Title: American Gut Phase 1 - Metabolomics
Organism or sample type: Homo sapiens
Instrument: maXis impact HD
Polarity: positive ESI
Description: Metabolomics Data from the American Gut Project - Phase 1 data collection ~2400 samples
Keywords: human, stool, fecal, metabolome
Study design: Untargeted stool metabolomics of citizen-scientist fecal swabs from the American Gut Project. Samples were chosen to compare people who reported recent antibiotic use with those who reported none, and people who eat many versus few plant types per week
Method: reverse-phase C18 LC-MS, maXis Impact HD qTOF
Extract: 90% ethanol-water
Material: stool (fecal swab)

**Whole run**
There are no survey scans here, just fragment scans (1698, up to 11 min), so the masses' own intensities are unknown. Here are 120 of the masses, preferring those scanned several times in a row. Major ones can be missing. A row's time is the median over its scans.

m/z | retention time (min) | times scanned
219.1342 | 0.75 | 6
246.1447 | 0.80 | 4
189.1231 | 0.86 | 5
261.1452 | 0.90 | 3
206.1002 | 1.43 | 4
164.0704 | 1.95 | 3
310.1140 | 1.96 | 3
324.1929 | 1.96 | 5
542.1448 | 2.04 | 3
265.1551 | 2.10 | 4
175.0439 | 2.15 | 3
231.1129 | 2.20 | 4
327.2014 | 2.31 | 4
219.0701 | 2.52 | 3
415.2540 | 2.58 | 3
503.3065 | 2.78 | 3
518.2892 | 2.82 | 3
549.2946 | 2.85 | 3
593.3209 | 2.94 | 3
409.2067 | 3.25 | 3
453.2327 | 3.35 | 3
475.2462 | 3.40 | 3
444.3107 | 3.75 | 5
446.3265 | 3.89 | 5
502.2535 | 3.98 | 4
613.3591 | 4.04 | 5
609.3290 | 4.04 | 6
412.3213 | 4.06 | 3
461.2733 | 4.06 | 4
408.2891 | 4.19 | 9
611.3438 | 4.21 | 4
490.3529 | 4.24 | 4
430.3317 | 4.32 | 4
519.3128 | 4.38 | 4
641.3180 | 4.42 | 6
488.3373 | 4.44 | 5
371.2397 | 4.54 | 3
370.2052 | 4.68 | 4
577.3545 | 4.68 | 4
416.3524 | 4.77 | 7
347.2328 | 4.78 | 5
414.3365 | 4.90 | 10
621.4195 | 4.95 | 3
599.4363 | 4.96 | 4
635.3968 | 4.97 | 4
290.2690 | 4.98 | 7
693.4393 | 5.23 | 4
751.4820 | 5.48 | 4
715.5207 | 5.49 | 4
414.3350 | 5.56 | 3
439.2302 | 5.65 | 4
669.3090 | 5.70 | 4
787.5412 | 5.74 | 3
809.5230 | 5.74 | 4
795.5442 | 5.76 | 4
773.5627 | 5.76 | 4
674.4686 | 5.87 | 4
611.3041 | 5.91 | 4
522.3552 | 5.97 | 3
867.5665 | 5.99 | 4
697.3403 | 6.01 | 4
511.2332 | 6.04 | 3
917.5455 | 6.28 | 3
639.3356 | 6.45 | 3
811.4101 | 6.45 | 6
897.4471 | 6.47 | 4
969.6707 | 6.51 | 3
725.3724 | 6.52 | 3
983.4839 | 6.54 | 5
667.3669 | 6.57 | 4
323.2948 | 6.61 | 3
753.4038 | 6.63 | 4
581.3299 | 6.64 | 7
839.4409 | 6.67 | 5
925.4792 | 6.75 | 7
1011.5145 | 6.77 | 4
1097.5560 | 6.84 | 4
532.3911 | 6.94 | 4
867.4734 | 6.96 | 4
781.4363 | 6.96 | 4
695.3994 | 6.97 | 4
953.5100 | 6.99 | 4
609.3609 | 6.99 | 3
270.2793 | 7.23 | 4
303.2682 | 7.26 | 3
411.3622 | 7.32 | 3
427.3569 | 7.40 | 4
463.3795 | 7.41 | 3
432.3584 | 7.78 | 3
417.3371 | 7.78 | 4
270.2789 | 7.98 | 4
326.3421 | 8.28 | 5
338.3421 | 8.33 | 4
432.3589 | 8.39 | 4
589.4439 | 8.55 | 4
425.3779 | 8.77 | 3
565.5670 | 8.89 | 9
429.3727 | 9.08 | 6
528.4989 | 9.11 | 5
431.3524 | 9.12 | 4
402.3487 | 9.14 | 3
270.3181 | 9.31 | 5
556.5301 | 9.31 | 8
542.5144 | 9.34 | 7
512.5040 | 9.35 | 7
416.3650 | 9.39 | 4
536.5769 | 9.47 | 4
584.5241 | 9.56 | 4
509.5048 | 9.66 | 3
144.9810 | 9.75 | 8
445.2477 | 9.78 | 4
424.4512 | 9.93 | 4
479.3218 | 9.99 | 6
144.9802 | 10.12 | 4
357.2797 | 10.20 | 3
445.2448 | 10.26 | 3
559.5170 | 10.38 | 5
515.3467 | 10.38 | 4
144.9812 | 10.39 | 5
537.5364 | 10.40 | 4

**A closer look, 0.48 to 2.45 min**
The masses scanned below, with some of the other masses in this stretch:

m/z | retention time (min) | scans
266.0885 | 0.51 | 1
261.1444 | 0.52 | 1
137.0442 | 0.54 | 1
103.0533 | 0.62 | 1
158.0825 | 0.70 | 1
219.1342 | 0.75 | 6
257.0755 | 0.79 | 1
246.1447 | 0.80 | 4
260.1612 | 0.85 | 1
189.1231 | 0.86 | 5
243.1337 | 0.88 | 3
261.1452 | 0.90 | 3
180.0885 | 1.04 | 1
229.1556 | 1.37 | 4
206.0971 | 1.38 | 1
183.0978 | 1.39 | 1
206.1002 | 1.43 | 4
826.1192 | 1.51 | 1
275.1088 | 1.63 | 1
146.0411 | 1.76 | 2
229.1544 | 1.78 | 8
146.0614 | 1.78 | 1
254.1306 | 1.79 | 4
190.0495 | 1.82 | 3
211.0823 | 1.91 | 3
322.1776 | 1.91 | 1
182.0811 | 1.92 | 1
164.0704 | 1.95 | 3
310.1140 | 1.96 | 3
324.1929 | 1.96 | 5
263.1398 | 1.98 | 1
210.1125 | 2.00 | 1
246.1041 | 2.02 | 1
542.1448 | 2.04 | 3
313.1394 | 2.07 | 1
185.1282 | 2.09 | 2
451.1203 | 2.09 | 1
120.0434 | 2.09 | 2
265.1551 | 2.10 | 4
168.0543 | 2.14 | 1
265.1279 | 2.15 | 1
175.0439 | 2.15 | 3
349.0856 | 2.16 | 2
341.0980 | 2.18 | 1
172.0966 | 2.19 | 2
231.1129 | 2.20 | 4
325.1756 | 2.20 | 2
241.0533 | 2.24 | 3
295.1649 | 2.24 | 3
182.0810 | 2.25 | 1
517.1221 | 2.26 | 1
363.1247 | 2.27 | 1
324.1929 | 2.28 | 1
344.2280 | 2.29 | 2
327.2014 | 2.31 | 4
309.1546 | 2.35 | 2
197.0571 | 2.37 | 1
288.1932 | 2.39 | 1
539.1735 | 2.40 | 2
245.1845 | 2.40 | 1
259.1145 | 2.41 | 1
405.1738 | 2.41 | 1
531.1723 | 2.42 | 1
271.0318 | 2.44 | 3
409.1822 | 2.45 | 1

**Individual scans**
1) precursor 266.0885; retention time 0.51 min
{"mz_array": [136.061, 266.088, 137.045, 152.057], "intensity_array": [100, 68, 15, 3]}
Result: C10H12N5O4+; most likely C10H11N5O4 as [M+H]+. No structure assigned.

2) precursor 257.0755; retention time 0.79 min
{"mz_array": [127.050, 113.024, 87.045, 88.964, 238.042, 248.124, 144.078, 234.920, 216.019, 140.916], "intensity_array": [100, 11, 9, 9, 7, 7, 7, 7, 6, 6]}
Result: By mass alone: 127.050 C5H7N2O2+, 113.024 C5H5O3+, 87.045 C4H7O2+. Candidate ion formulas, none certain: C10H13N2O6+ 0.11.

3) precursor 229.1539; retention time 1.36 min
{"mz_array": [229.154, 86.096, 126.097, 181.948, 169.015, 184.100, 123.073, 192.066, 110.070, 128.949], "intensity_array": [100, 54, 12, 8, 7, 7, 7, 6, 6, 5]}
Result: C11H21N2O3+; most likely C11H20N2O3 as [M+H]+. No structure assigned. Class: Carboxylic acids and derivatives. This scan alone may not settle the call.
Fragment ions: 229.154 precursor; 86.096 C5H12N+ (loss of C6H9NO3)
Chance of each structure for C11H20N2O3 [M+H]+: Leucylproline, CC(C)CC(N)C(=O)N1CCCC1C(=O)O, p=10%; H-Ile-Pro-OH, CCC(C)C(N)C(=O)N1CCCC1C(=O)O, p=4%; none of these, p=86%

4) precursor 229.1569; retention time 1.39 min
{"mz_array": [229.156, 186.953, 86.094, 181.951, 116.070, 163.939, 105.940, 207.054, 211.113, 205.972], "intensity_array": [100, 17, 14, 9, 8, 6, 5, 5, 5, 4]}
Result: Not annotated.

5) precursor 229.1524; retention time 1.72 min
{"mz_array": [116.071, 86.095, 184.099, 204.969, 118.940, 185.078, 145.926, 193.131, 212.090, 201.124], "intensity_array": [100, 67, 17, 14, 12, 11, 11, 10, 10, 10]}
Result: Mass differences fit 2 H2O to 193.131.

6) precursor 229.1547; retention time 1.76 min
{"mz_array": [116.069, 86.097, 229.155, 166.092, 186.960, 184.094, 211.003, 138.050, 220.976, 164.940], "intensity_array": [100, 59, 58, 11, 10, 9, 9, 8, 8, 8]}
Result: C11H21N2O3+; most likely C11H20N2O3 as [M+H]+. No structure assigned.

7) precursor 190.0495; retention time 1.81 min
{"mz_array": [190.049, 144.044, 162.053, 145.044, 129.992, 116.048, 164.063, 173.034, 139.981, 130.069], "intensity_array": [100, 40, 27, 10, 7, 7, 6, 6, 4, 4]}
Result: Ion formula C10H8NO3+; adduct and structure open. This scan alone may not settle the call.

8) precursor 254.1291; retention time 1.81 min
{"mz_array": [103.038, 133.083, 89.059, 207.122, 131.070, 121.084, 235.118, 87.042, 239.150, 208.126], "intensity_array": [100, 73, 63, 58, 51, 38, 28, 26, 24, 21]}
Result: Unassigned.

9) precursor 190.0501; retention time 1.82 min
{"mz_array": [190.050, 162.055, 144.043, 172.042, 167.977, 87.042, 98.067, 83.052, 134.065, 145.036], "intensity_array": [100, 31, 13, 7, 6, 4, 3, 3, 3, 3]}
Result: C10H8NO3+; most likely C10H7NO3 as [M+H]+. No structure assigned. This scan alone may not settle the call.
Fragment ions: 190.050 precursor; 162.055 C9H8NO2+ (loss of CO); 144.043 C9H6NO+ (loss of CH2O2)
Chance of each structure for C10H7NO3 [M+H]+: Kynurenic acid, O=C(O)c1cc(=O)c2ccccc2[nH]1, p=28%; 8-hydroxy-2-quinolinecarboxylic acid, O=C(O)c1ccc2cccc(O)c2n1, p=8%; none of these, p=64%

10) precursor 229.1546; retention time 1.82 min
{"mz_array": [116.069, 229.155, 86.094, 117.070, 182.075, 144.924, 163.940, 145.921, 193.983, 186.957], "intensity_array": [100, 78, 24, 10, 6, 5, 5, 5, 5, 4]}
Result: Ion formula C11H21N2O3+; adduct and structure open. This scan alone may not settle the call.

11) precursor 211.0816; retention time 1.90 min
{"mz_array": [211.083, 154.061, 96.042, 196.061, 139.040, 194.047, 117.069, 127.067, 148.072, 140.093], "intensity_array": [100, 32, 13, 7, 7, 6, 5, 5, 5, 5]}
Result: Tentatively 1,3,7-trimethyluric acid, Cn1c(=O)c2c(nc(O)n2C)n(C)c1=O or a related isomer (C8H10N4O3, [M+H]+). Class: Imidazopyrimidines. This scan alone may not settle the call.
Fragment ions: 211.083 precursor; 154.061 C6H8N3O2+ (loss of C2H3NO)
Chance of each structure for C8H10N4O3 [M+H]+: 1,3,7-trimethyluric acid, Cn1c(=O)c2c(nc(O)n2C)n(C)c1=O, p=35%; 1,3,9-trimethyluric acid, Cn1c(=O)c2[nH]c(=O)n(C)c2n(C)c1=O, p=10%; 1,7,9-trimethyl-3H-purine-2,6,8-trione, Cn1c(=O)[nH]c2c(c1=O)n(C)c(=O)n2C, p=9%; none of these, p=46%

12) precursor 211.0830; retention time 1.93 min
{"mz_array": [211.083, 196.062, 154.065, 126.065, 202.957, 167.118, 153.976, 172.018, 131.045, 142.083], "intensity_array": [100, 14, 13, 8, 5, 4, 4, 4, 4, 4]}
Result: Ion formula C8H11N4O3+; adduct and structure open.

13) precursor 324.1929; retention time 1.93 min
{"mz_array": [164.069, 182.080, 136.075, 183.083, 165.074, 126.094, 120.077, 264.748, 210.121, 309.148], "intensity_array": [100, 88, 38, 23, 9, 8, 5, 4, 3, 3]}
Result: Ion formula probably C16H26N3O4+.
Fragment ions: 182.080 C9H12NO3+ (loss of C7H14N2O); 164.069 C9H10NO2+ (loss of C7H16N2O2); 136.075 C8H10NO+ (loss of C8H16N2O3); 120.077 C3H10N3O2+

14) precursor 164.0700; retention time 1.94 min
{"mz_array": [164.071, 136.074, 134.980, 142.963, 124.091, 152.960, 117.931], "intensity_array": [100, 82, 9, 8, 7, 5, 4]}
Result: Ion formula C9H10NO2+; adduct and structure open. This scan alone may not settle the call.

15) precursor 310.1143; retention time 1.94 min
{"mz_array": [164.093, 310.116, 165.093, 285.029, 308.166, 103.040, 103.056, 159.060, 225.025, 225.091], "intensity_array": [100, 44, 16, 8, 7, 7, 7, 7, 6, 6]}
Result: Ion formula probably C12H16N5O5+.
Fragment ions: 310.116 precursor; 225.025 C7H5N4O5+ (loss of C5H11N); 164.093 C7H10N5+ (loss of C5H6O5)
Chance of each structure for C12H15N5O5 [M+H]+: CN(C)c1ncnc2c1ncn2C1OC(C(=O)O)C(O)C1O, p=12%; CCNc1ncnc2c1ncn2C1OC(C(=O)O)C(O)C1O (in silico), p=5%; none of these, p=83%

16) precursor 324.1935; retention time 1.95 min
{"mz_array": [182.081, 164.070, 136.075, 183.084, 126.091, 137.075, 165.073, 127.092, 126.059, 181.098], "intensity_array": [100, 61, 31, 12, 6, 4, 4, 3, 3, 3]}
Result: Ion formula probably C16H26N3O4+.
Fragment ions: 182.081 C9H12NO3+ (loss of C7H14N2O); 164.070 C9H10NO2+ (loss of C7H16N2O2); 136.075 C8H10NO+ (loss of C8H16N2O3); 126.091 C7H12NO+ (loss of C9H14N2O3)

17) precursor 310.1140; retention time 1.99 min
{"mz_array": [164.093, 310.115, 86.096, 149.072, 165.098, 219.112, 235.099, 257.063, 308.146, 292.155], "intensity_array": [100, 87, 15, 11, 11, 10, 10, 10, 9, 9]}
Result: By mass alone: 86.096 C5H12N+.

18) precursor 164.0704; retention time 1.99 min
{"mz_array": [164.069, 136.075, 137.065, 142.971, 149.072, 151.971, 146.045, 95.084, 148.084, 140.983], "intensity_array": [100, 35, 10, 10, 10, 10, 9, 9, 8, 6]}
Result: Ion formula C9H10NO2+; adduct and structure open. This scan alone may not settle the call.

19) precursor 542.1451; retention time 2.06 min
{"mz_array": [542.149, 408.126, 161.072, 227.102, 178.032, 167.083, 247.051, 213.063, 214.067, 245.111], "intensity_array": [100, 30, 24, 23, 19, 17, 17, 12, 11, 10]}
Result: Not annotated.

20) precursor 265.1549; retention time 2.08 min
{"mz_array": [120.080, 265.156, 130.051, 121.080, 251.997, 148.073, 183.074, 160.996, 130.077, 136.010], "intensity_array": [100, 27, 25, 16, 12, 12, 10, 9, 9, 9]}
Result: C14H21N2O3+; most likely C14H20N2O3 as [M+H]+. No structure assigned.
Fragment ions: 265.156 precursor; 130.051 C5H8NO3+ (loss of C9H13N); 120.080 C8H10N+ (loss of C6H11NO3)

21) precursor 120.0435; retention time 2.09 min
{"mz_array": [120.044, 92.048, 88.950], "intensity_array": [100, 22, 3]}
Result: Ion formula C7H6NO+; adduct and structure open. This scan alone may not settle the call.

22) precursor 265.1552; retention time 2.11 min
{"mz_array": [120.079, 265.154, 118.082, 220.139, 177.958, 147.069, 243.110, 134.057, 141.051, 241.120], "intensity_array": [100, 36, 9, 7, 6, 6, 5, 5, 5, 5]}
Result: C14H21N2O3+; most likely C14H20N2O3 as [M+H]+. No structure assigned.

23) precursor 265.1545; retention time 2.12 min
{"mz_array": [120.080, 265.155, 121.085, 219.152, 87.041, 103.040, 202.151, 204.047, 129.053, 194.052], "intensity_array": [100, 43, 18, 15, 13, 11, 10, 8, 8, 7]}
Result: C14H21N2O3+; most likely C14H20N2O3 as [M+H]+. No structure assigned. This scan alone may not settle the call.
Fragment ions: 265.155 precursor; 120.080 C8H10N+ (loss of C6H11NO3)
Chance of each structure for C14H20N2O3 [M+H]+: Phenylalanylvaline, CC(C)C(NC(=O)C(N)Cc1ccccc1)C(=O)O, p=17%; none of these, p=83%

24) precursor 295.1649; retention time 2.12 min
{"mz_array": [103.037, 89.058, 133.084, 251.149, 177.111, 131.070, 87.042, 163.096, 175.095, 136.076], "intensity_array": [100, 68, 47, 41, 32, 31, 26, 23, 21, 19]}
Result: Ion formula C15H23N2O4+; adduct and structure open. This scan alone may not settle the call. Some main peaks are unassigned, so the spectrum may be mixed.

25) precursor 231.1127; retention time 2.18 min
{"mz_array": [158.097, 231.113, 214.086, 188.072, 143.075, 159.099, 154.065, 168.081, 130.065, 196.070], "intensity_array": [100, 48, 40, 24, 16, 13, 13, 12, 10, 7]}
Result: [M+H]+ of C13H14N2O2, probably Tetrahydroharman-3-carboxylic acid, CC1NC(C(=O)O)Cc2c1[nH]c1ccccc21.
Fragment ions: 231.113 precursor; 214.086 C13H12NO2+ (loss of NH3); 168.081 C12H10N+ (loss of CH5NO2); 158.097 C11H12N+ (loss of C2H3NO2); 154.065 C11H8N+ (loss of C2H7NO2); 130.065 C9H8N+ indolylmethyl (quinolinium)
Chance of each structure for C13H14N2O2 [M+H]+: Tetrahydroharman-3-carboxylic acid, CC1NC(C(=O)O)Cc2c1[nH]c1ccccc21, p=72%; none of these, p=28%

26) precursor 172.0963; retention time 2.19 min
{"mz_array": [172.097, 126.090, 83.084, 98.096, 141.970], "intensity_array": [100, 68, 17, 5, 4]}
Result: Ion formula C8H14NO3+; adduct and structure open. This scan alone may not settle the call.

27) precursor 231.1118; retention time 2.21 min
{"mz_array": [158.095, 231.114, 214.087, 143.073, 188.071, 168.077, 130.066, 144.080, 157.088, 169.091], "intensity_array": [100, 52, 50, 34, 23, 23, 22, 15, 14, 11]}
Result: [M+H]+ of C13H14N2O2; best candidate, uncertain: Tetrahydroharman-3-carboxylic acid, CC1NC(C(=O)O)Cc2c1[nH]c1ccccc21. Class: Harmala alkaloids.
Fragment ions: 231.114 precursor; 214.087 C13H12NO2+ (loss of NH3); 188.071 C11H10NO2+ (loss of C2H5N); 158.095 C11H12N+ (loss of C2H3NO2); 157.088 C11H11N+•; 144.080 C10H10N+ (loss of C3H5NO2); 143.073 C10H9N+•
Chance of each structure for C13H14N2O2 [M+H]+: Tetrahydroharman-3-carboxylic acid, CC1NC(C(=O)O)Cc2c1[nH]c1ccccc21, p=70%; none of these, p=30%

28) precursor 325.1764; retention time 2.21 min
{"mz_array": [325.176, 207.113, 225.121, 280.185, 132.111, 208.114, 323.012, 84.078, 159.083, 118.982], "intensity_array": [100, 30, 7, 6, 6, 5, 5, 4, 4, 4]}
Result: Ion formula probably C16H25N2O5+. This scan alone may not settle the call.

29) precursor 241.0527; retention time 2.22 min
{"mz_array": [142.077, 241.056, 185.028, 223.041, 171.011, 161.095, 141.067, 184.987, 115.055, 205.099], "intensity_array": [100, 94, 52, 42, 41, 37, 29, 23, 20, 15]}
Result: Mass differences fit H2O to 223.041, SO3 to 161.095.

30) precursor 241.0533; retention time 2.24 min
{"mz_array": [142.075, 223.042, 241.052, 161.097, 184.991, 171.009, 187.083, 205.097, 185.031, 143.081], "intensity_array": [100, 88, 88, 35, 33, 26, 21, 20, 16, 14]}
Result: Mass differences fit H2O to 223.042, C4H8 to 184.991, SO3 to 161.097.

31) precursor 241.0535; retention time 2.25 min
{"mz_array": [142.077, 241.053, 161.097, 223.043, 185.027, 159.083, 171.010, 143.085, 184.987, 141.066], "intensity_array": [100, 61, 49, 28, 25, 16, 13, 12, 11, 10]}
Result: Mass differences fit H2O to 223.043, SO3 to 161.097. By mass alone: 143.085 C11H11+.

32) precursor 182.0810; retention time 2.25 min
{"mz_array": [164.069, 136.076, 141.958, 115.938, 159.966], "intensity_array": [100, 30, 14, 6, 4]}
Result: Ion formula C9H12NO3+; adduct and structure open. This scan alone may not settle the call.

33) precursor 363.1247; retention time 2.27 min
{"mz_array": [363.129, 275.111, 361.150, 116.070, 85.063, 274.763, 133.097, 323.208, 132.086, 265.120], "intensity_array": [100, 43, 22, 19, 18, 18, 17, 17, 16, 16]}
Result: By mass alone: 133.097 C5H13N2O2+, 116.070 C5H10NO2+.

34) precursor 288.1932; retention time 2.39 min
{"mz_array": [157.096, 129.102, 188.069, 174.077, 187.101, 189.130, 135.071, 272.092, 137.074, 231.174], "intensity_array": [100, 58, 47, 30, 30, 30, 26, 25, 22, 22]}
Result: Ion formula probably C13H26N3O4+. This scan alone may not settle the call.

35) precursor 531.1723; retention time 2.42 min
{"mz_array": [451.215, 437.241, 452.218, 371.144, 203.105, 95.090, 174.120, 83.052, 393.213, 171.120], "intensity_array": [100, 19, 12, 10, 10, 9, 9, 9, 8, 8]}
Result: Mass differences fit SO3 to 451.215.

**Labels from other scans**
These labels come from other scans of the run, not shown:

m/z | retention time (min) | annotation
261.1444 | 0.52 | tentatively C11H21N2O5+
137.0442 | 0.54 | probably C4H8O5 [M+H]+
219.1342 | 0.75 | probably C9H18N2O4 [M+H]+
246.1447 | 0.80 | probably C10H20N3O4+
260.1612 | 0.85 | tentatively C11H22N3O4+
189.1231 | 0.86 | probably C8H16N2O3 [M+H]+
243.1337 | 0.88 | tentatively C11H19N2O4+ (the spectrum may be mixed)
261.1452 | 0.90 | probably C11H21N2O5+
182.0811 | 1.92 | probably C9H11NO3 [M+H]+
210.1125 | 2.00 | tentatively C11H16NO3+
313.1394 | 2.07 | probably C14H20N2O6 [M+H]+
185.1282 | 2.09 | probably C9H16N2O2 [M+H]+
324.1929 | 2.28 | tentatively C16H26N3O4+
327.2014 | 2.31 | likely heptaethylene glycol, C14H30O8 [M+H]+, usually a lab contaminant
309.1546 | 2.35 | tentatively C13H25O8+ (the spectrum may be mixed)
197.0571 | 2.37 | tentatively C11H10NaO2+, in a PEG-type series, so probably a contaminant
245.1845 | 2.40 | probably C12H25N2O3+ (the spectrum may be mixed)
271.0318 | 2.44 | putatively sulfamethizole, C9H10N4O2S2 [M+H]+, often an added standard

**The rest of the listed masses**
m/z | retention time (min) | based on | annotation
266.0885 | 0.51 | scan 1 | probably C10H11N5O4 [M+H]+
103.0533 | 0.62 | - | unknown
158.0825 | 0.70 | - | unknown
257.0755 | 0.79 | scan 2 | unknown
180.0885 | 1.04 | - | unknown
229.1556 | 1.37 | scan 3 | probably C11H20N2O3 [M+H]+
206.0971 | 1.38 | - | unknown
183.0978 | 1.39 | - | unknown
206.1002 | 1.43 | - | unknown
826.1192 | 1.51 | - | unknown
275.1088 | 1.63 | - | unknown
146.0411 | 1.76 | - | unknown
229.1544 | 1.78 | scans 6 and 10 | probably C11H20N2O3 [M+H]+
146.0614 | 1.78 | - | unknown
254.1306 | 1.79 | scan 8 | unknown
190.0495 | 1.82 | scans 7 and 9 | probably C10H7NO3 [M+H]+
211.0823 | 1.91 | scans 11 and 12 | tentatively 1,3,7-trimethyluric acid or an isomer, C8H10N4O3 [M+H]+
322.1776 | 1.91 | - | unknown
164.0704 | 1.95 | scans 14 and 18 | probably C9H10NO2+
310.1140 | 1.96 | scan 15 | tentatively C12H16N5O5+
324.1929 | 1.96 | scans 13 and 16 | tentatively C16H26N3O4+
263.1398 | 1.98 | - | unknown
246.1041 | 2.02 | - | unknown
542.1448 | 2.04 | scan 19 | unknown
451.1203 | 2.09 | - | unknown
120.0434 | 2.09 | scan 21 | probably C7H6NO+
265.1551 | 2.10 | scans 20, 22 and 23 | probably C14H20N2O3 [M+H]+
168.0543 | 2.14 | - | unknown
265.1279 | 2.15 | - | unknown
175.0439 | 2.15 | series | likely an ethoxylated polymer, in a series with steps of C2H4O
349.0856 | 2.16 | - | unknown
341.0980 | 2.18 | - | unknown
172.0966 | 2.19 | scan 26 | probably C8H14NO3+
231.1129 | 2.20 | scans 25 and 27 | likely Tetrahydroharman-3-carboxylic acid, C13H14N2O2 [M+H]+
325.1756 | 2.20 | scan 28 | tentatively C16H25N2O5+
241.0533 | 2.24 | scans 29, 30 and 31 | unknown
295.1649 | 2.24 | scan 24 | probably C15H23N2O4+ (the spectrum may be mixed)
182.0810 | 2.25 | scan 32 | probably C9H12NO3+
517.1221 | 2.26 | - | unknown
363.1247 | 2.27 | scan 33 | unknown
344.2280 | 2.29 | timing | probably [M+NH4]+ of the molecule that gives 327.2014 (likely heptaethylene glycol), usually a lab contaminant
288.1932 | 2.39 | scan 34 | tentatively C13H26N3O4+
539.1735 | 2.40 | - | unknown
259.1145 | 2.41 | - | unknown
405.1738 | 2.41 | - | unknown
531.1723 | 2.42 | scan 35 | unknown
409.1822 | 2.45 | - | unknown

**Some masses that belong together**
- At 2.31 min, 2 masses probably come from one molecule, likely heptaethylene glycol (C14H30O8), usually a lab contaminant: 327.2014 [M+H]+ and 344.2280 [M+NH4]+.